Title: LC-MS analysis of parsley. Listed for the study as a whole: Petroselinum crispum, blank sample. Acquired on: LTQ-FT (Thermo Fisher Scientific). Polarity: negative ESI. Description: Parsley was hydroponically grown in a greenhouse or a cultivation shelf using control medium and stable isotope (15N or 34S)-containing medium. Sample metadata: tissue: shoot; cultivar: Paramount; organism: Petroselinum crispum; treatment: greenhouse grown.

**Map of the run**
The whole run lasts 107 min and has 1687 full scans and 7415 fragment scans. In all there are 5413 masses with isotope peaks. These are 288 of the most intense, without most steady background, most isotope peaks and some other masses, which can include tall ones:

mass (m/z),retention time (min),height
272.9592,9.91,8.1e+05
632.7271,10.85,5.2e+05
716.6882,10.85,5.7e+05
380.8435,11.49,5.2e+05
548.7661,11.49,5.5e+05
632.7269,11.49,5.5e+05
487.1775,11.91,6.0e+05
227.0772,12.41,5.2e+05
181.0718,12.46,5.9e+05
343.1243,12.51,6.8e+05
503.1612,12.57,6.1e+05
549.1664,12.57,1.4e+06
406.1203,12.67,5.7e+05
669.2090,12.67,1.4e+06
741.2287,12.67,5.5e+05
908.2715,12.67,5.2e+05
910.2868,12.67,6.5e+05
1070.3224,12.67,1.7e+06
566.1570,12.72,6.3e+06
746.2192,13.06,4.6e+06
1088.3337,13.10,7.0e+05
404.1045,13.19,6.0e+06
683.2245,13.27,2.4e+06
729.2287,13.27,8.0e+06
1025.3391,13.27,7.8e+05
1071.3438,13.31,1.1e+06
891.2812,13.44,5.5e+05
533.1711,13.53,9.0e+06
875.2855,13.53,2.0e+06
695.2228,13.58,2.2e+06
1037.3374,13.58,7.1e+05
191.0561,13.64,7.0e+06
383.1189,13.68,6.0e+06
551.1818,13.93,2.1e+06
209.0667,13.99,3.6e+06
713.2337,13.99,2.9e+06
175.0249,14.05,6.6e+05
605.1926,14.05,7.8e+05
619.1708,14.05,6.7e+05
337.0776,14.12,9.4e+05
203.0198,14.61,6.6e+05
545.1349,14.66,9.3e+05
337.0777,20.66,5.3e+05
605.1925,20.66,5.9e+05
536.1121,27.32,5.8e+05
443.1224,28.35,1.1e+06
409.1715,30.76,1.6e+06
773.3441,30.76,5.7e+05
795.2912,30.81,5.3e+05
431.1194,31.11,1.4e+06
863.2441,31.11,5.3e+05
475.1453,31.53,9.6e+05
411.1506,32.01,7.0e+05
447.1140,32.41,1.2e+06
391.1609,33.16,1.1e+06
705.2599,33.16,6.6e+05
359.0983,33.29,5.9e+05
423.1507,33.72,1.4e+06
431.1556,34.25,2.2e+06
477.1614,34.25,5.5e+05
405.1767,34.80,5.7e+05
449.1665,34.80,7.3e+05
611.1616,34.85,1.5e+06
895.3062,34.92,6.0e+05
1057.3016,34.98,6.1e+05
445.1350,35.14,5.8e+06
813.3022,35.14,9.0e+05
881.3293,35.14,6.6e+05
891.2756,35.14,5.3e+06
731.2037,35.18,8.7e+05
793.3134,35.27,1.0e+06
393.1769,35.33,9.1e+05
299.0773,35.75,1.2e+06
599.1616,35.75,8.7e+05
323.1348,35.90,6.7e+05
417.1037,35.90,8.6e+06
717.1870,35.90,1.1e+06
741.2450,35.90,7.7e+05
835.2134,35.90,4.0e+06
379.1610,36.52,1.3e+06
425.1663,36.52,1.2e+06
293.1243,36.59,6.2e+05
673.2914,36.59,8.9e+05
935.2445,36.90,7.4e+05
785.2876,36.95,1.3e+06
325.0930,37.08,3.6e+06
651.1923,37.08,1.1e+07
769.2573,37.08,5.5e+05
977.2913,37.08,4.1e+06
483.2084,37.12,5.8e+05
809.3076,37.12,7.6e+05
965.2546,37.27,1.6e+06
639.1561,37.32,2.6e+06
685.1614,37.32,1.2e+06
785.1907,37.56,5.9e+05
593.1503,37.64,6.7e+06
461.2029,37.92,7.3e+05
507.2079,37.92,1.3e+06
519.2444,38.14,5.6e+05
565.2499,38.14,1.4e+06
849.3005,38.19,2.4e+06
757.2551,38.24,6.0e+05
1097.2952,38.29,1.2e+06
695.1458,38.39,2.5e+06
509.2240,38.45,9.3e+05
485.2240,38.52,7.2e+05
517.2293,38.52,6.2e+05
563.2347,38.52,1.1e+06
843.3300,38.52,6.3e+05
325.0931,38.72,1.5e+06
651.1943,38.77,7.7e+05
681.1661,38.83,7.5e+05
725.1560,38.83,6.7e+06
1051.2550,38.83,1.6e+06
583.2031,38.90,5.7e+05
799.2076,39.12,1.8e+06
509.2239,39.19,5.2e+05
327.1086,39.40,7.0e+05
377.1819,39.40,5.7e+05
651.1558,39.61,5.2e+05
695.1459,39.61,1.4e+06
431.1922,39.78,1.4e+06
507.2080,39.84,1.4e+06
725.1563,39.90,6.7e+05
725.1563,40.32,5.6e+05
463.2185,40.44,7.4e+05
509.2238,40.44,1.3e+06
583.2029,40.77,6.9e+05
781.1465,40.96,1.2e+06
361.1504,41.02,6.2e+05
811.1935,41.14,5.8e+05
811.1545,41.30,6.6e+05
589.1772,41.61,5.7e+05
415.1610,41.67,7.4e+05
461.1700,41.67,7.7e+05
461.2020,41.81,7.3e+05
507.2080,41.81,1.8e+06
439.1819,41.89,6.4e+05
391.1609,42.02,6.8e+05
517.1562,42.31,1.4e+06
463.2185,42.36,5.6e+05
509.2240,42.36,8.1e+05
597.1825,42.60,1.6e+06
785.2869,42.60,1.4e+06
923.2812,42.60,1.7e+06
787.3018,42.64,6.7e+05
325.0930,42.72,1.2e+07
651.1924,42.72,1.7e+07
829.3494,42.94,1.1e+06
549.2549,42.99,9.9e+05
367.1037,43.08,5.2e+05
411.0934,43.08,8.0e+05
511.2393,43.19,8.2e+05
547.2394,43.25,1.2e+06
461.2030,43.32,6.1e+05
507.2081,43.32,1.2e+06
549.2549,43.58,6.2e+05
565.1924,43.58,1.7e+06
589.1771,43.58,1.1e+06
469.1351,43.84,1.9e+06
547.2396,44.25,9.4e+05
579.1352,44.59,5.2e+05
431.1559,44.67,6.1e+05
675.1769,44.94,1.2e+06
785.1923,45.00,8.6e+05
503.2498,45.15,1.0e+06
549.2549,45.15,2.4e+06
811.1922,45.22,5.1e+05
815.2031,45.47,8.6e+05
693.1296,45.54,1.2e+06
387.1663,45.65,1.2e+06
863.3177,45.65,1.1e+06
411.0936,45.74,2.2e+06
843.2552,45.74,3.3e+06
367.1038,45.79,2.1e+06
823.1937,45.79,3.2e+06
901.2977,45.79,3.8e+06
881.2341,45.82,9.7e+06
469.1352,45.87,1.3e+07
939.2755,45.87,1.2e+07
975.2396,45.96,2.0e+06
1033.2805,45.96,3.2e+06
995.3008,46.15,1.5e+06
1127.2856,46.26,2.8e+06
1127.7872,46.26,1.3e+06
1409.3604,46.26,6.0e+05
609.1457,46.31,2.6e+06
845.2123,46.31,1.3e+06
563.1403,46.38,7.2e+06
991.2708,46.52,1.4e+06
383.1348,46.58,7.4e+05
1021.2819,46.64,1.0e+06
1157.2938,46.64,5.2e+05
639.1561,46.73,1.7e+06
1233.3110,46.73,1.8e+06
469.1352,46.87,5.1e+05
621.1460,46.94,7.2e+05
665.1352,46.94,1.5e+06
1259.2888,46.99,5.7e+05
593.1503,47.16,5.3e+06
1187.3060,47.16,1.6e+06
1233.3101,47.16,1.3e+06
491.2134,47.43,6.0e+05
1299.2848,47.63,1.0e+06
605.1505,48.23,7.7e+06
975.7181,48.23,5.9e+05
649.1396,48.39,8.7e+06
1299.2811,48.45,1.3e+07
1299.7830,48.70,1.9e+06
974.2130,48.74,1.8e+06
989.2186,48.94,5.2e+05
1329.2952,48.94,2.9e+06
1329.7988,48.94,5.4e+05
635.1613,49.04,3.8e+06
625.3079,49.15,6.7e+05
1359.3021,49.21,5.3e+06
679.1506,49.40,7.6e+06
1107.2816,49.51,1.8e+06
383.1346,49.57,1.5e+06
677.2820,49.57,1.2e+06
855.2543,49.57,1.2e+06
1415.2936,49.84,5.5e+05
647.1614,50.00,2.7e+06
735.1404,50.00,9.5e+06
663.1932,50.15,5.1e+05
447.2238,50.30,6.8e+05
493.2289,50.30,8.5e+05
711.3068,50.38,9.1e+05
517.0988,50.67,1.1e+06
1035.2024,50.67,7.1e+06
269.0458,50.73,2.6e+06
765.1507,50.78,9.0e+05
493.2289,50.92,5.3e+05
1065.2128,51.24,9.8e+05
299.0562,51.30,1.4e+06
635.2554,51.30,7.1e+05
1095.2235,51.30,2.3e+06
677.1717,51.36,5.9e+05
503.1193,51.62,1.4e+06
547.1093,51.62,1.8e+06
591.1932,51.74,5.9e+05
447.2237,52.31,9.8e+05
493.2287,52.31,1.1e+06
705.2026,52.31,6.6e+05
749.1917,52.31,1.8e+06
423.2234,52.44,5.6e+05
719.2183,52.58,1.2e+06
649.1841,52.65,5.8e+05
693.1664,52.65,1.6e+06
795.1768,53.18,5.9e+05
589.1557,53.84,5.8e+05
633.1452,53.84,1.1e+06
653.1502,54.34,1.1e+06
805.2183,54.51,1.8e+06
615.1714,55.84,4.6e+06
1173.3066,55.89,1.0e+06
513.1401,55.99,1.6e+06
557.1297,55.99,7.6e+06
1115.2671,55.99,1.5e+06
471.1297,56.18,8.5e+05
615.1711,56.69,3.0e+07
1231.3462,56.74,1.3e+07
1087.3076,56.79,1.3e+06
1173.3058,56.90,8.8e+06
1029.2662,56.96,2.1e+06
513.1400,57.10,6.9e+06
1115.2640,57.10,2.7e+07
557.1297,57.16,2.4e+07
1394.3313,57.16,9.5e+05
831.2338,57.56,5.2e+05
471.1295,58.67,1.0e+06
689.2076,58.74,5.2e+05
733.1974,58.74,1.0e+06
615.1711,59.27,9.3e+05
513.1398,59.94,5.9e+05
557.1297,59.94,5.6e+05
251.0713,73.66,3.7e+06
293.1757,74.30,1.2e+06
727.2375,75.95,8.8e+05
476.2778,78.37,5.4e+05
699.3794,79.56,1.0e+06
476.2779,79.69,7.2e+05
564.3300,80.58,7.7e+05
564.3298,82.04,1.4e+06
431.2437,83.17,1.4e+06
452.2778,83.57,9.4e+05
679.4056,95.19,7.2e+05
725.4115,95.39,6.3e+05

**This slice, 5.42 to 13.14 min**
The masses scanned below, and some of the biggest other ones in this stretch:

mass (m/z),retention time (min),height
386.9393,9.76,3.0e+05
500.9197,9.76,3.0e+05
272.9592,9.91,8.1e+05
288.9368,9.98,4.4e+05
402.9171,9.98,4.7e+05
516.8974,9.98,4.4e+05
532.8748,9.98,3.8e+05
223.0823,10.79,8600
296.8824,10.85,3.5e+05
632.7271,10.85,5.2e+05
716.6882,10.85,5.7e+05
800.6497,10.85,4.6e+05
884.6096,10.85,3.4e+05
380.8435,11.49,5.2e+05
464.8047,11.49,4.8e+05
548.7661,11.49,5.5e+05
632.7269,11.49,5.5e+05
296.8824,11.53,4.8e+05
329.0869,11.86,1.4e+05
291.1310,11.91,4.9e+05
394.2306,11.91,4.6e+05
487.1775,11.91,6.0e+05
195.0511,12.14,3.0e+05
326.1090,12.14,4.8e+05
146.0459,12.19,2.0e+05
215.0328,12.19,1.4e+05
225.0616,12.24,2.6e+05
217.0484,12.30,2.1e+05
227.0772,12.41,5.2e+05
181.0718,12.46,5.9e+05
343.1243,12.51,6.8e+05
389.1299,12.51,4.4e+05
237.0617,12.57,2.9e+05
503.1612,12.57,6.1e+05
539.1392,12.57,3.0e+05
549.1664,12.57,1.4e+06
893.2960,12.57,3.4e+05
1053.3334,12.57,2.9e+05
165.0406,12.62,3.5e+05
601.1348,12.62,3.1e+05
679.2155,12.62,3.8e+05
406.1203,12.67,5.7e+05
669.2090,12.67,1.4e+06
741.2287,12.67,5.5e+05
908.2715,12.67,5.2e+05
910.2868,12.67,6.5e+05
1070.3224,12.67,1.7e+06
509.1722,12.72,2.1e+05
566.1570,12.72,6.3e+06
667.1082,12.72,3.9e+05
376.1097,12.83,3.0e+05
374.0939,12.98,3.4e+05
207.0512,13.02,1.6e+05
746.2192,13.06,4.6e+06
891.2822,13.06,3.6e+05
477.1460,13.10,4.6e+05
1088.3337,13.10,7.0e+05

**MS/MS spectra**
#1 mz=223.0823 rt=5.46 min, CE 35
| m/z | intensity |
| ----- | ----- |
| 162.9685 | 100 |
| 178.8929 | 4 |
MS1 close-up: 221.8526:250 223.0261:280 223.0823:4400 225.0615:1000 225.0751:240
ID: Composition C8H15O7-; not identified further. A better scan would help confirm this. Some main peaks are unassigned, so the spectrum may be mixed.

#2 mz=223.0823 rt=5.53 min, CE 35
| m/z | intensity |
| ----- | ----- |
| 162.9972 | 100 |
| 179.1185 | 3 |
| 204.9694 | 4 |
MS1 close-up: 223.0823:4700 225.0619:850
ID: Composition C8H15O7-; not identified further. A better scan would help confirm this. Some main peaks are unassigned, so the spectrum may be mixed.

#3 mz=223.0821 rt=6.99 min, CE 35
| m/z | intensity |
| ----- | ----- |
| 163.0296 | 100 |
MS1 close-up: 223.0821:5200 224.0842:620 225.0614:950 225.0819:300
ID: Best ion formula, uncertain: C8H15O7-. Another ion of the same compound would help confirm this. Some main peaks are unassigned, so the spectrum may be mixed.

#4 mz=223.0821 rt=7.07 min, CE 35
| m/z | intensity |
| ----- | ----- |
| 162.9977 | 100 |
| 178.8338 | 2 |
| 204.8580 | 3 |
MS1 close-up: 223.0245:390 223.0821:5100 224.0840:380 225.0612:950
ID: Best ion formula, uncertain: C8H15O7-. Some main peaks are unassigned, so the spectrum may be mixed.

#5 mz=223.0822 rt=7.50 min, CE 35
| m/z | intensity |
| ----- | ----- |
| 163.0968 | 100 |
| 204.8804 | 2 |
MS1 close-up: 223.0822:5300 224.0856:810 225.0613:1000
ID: Best ion formula, uncertain: C8H15O7-. Another ion of the same compound would help confirm this.

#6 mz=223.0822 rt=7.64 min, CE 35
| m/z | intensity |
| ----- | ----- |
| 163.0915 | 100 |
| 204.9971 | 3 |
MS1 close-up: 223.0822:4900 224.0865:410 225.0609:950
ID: Best ion formula, uncertain: C8H15O7-. Another ion of the same compound would help confirm this. Some main peaks are unassigned, so the spectrum may be mixed.

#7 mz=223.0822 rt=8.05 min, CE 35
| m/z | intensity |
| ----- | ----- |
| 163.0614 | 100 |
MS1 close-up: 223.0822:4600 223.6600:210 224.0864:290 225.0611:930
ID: Composition C8H15O7-; not identified further.
Peak assignments: 163.0614: C6H11O5- (C2H4O2 lost)

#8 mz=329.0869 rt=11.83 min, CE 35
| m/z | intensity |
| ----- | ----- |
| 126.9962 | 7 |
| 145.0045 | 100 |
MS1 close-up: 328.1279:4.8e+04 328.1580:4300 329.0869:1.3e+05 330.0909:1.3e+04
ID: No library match. Formula candidates: C8H18N4O8P-, score 0.65.

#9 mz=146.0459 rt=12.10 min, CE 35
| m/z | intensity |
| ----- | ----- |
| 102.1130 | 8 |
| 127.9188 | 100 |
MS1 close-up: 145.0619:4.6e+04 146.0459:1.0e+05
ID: Best ion formula, uncertain: C5H8NO4-. A better scan would help confirm this. Some main peaks are unassigned, so the spectrum may be mixed.

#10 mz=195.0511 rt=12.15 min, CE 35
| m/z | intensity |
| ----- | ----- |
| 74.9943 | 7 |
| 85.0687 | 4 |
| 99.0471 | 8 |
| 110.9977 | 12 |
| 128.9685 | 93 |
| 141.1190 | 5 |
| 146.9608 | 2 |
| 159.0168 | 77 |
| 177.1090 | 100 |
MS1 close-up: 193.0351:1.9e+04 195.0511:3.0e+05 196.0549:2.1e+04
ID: Best ion formula, uncertain: C6H11O7-. A better scan would help confirm this. Some main peaks are unassigned, so the spectrum may be mixed.

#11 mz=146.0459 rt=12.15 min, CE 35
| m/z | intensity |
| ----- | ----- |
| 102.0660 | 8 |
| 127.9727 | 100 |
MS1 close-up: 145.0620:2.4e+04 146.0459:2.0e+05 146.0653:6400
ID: Best ion formula, uncertain: C5H8NO4-. A better scan would help confirm this. Some main peaks are unassigned, so the spectrum may be mixed.

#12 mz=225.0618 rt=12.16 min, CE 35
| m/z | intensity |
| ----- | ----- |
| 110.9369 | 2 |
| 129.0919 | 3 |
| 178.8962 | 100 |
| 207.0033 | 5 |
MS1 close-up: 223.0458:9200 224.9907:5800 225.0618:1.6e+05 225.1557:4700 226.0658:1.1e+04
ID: Best ion formula, uncertain: C7H13O8-. Some main peaks are unassigned, so the spectrum may be mixed.

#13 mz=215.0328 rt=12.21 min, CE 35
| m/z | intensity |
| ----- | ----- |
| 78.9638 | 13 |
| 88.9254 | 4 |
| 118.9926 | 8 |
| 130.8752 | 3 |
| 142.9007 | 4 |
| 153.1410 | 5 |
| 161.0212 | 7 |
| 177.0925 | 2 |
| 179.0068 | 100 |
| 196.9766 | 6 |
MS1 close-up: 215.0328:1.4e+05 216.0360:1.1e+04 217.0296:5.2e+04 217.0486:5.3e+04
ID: Best ion formula, uncertain: C5H12O7P-. Some main peaks are unassigned, so the spectrum may be mixed.

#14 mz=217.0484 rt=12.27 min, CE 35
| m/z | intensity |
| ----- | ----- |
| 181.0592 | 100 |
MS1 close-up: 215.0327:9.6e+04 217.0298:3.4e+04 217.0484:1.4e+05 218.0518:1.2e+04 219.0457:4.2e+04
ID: Best ion formula, uncertain: C6H14ClO6-. Another ion of the same compound would help confirm this. Some main peaks are unassigned, so the spectrum may be mixed.

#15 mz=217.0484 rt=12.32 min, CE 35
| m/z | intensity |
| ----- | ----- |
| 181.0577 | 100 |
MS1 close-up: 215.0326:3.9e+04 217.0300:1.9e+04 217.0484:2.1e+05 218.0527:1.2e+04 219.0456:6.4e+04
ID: Best ion formula, uncertain: C6H14ClO6-. Another ion of the same compound would help confirm this. Some main peaks are unassigned, so the spectrum may be mixed.

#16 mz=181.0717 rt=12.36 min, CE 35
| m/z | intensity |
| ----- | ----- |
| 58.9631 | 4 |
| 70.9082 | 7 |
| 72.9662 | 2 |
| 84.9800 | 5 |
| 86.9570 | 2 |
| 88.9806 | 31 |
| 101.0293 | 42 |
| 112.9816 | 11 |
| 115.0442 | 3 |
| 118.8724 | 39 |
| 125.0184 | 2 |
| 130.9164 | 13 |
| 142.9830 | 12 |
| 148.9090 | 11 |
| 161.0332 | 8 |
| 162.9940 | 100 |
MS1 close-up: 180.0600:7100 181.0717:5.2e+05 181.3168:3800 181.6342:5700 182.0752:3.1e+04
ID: Best ion formula, uncertain: C6H13O6-. Some main peaks are unassigned, so the spectrum may be mixed.

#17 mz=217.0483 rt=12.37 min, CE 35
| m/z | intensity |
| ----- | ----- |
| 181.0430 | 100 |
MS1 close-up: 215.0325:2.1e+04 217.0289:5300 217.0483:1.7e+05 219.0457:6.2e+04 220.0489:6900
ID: Best ion formula, uncertain: C6H14ClO6-. Another ion of the same compound would help confirm this. Some main peaks are unassigned, so the spectrum may be mixed.

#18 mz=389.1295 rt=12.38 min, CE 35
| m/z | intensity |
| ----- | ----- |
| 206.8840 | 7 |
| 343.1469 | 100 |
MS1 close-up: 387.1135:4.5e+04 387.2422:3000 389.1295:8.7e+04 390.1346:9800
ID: Best ion formula, uncertain: C13H25O13-. Another ion of the same compound would help confirm this. Some main peaks are unassigned, so the spectrum may be mixed.

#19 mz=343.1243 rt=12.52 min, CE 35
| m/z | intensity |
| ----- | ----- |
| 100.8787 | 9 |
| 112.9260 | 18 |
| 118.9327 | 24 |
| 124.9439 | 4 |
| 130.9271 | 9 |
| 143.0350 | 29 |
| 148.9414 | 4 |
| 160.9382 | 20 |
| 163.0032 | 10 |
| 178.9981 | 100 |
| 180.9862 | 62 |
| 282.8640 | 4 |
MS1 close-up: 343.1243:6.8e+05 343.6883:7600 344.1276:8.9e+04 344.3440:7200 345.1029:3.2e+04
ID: Best ion formula, uncertain: C12H23O11-.
Peak assignments: 143.0350: C6H7O4-

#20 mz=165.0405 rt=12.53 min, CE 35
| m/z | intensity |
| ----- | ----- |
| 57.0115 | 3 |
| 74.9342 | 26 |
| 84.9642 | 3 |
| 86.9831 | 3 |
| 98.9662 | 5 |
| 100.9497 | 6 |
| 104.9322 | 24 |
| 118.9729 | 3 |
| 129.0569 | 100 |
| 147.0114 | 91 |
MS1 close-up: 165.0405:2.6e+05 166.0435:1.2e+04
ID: Best ion formula, uncertain: C5H9O6-. Some main peaks are unassigned, so the spectrum may be mixed.

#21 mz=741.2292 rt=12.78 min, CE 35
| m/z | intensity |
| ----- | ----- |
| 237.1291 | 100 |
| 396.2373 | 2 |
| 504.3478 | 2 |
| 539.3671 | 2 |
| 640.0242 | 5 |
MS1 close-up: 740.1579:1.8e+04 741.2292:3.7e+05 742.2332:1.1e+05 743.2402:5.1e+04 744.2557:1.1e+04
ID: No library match. Formula candidates: C39H37N2O13-, score 0.12.

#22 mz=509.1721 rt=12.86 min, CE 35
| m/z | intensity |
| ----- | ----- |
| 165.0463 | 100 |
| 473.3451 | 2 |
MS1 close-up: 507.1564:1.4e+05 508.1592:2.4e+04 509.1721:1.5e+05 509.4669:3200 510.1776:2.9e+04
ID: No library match. Formula candidates: C30H25N2O6-, score 0.31.

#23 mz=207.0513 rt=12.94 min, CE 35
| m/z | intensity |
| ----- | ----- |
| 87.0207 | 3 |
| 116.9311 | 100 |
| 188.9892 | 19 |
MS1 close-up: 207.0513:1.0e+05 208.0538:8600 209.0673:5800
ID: Best ion formula, uncertain: C7H11O7-. A better scan would help confirm this. Some main peaks are unassigned, so the spectrum may be mixed.

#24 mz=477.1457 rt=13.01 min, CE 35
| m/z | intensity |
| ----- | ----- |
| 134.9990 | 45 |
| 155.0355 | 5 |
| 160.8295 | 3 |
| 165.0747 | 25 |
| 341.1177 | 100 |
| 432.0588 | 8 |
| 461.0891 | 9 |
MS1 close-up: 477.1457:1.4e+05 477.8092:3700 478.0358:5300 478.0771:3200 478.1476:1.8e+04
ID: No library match. Formula candidates: C24H24F3N2O3S-, score 0.54. The first would be C24H25F3N2O3S as [M-H]-. Assuming C24H24F3N2O3S-: fragments: 341.1177 C21H19F2S-, 155.0355 C5H9F2OS-.

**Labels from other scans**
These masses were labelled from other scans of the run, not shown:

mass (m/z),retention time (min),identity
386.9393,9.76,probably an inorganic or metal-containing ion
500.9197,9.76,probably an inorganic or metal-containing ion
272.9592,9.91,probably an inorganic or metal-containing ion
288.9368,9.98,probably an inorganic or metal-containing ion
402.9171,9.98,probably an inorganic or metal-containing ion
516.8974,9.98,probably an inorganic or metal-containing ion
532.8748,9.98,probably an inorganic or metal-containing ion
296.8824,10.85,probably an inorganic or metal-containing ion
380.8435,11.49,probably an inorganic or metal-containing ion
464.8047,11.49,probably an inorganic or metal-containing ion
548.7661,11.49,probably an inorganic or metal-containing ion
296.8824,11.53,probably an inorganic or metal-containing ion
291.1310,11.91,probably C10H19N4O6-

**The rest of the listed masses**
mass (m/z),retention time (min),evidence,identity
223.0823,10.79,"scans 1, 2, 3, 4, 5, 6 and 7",probably C8H15O7- (the spectrum may be mixed)
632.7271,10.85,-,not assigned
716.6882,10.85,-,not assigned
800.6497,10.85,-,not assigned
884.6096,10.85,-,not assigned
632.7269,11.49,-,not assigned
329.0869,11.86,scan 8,not assigned
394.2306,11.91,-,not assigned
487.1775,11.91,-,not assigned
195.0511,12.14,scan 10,tentatively C6H11O7- (the spectrum may be mixed)
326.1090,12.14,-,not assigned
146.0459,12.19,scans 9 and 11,tentatively C5H8NO4- (the spectrum may be mixed)
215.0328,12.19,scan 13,tentatively C5H12O7P- (the spectrum may be mixed)
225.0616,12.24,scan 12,tentatively C7H13O8- (the spectrum may be mixed)
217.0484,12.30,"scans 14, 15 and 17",tentatively C6H14ClO6- (the spectrum may be mixed)
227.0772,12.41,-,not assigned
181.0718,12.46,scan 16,tentatively C6H13O6- (the spectrum may be mixed)
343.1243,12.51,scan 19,tentatively C12H23O11-
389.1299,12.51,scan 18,tentatively C13H25O13- (the spectrum may be mixed)
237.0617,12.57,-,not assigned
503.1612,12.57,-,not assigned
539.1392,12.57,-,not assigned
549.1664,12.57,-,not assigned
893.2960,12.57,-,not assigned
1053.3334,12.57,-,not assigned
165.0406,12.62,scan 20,tentatively C5H9O6- (the spectrum may be mixed)
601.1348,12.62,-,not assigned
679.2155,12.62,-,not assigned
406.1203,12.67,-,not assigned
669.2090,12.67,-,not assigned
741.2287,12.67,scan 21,not assigned
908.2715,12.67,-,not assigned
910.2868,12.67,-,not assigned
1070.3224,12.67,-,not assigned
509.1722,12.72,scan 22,not assigned
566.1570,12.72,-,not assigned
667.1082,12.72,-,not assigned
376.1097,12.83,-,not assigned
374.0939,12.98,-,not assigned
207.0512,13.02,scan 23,tentatively C7H11O7- (the spectrum may be mixed)
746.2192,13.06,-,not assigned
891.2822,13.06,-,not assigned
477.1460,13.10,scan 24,not assigned
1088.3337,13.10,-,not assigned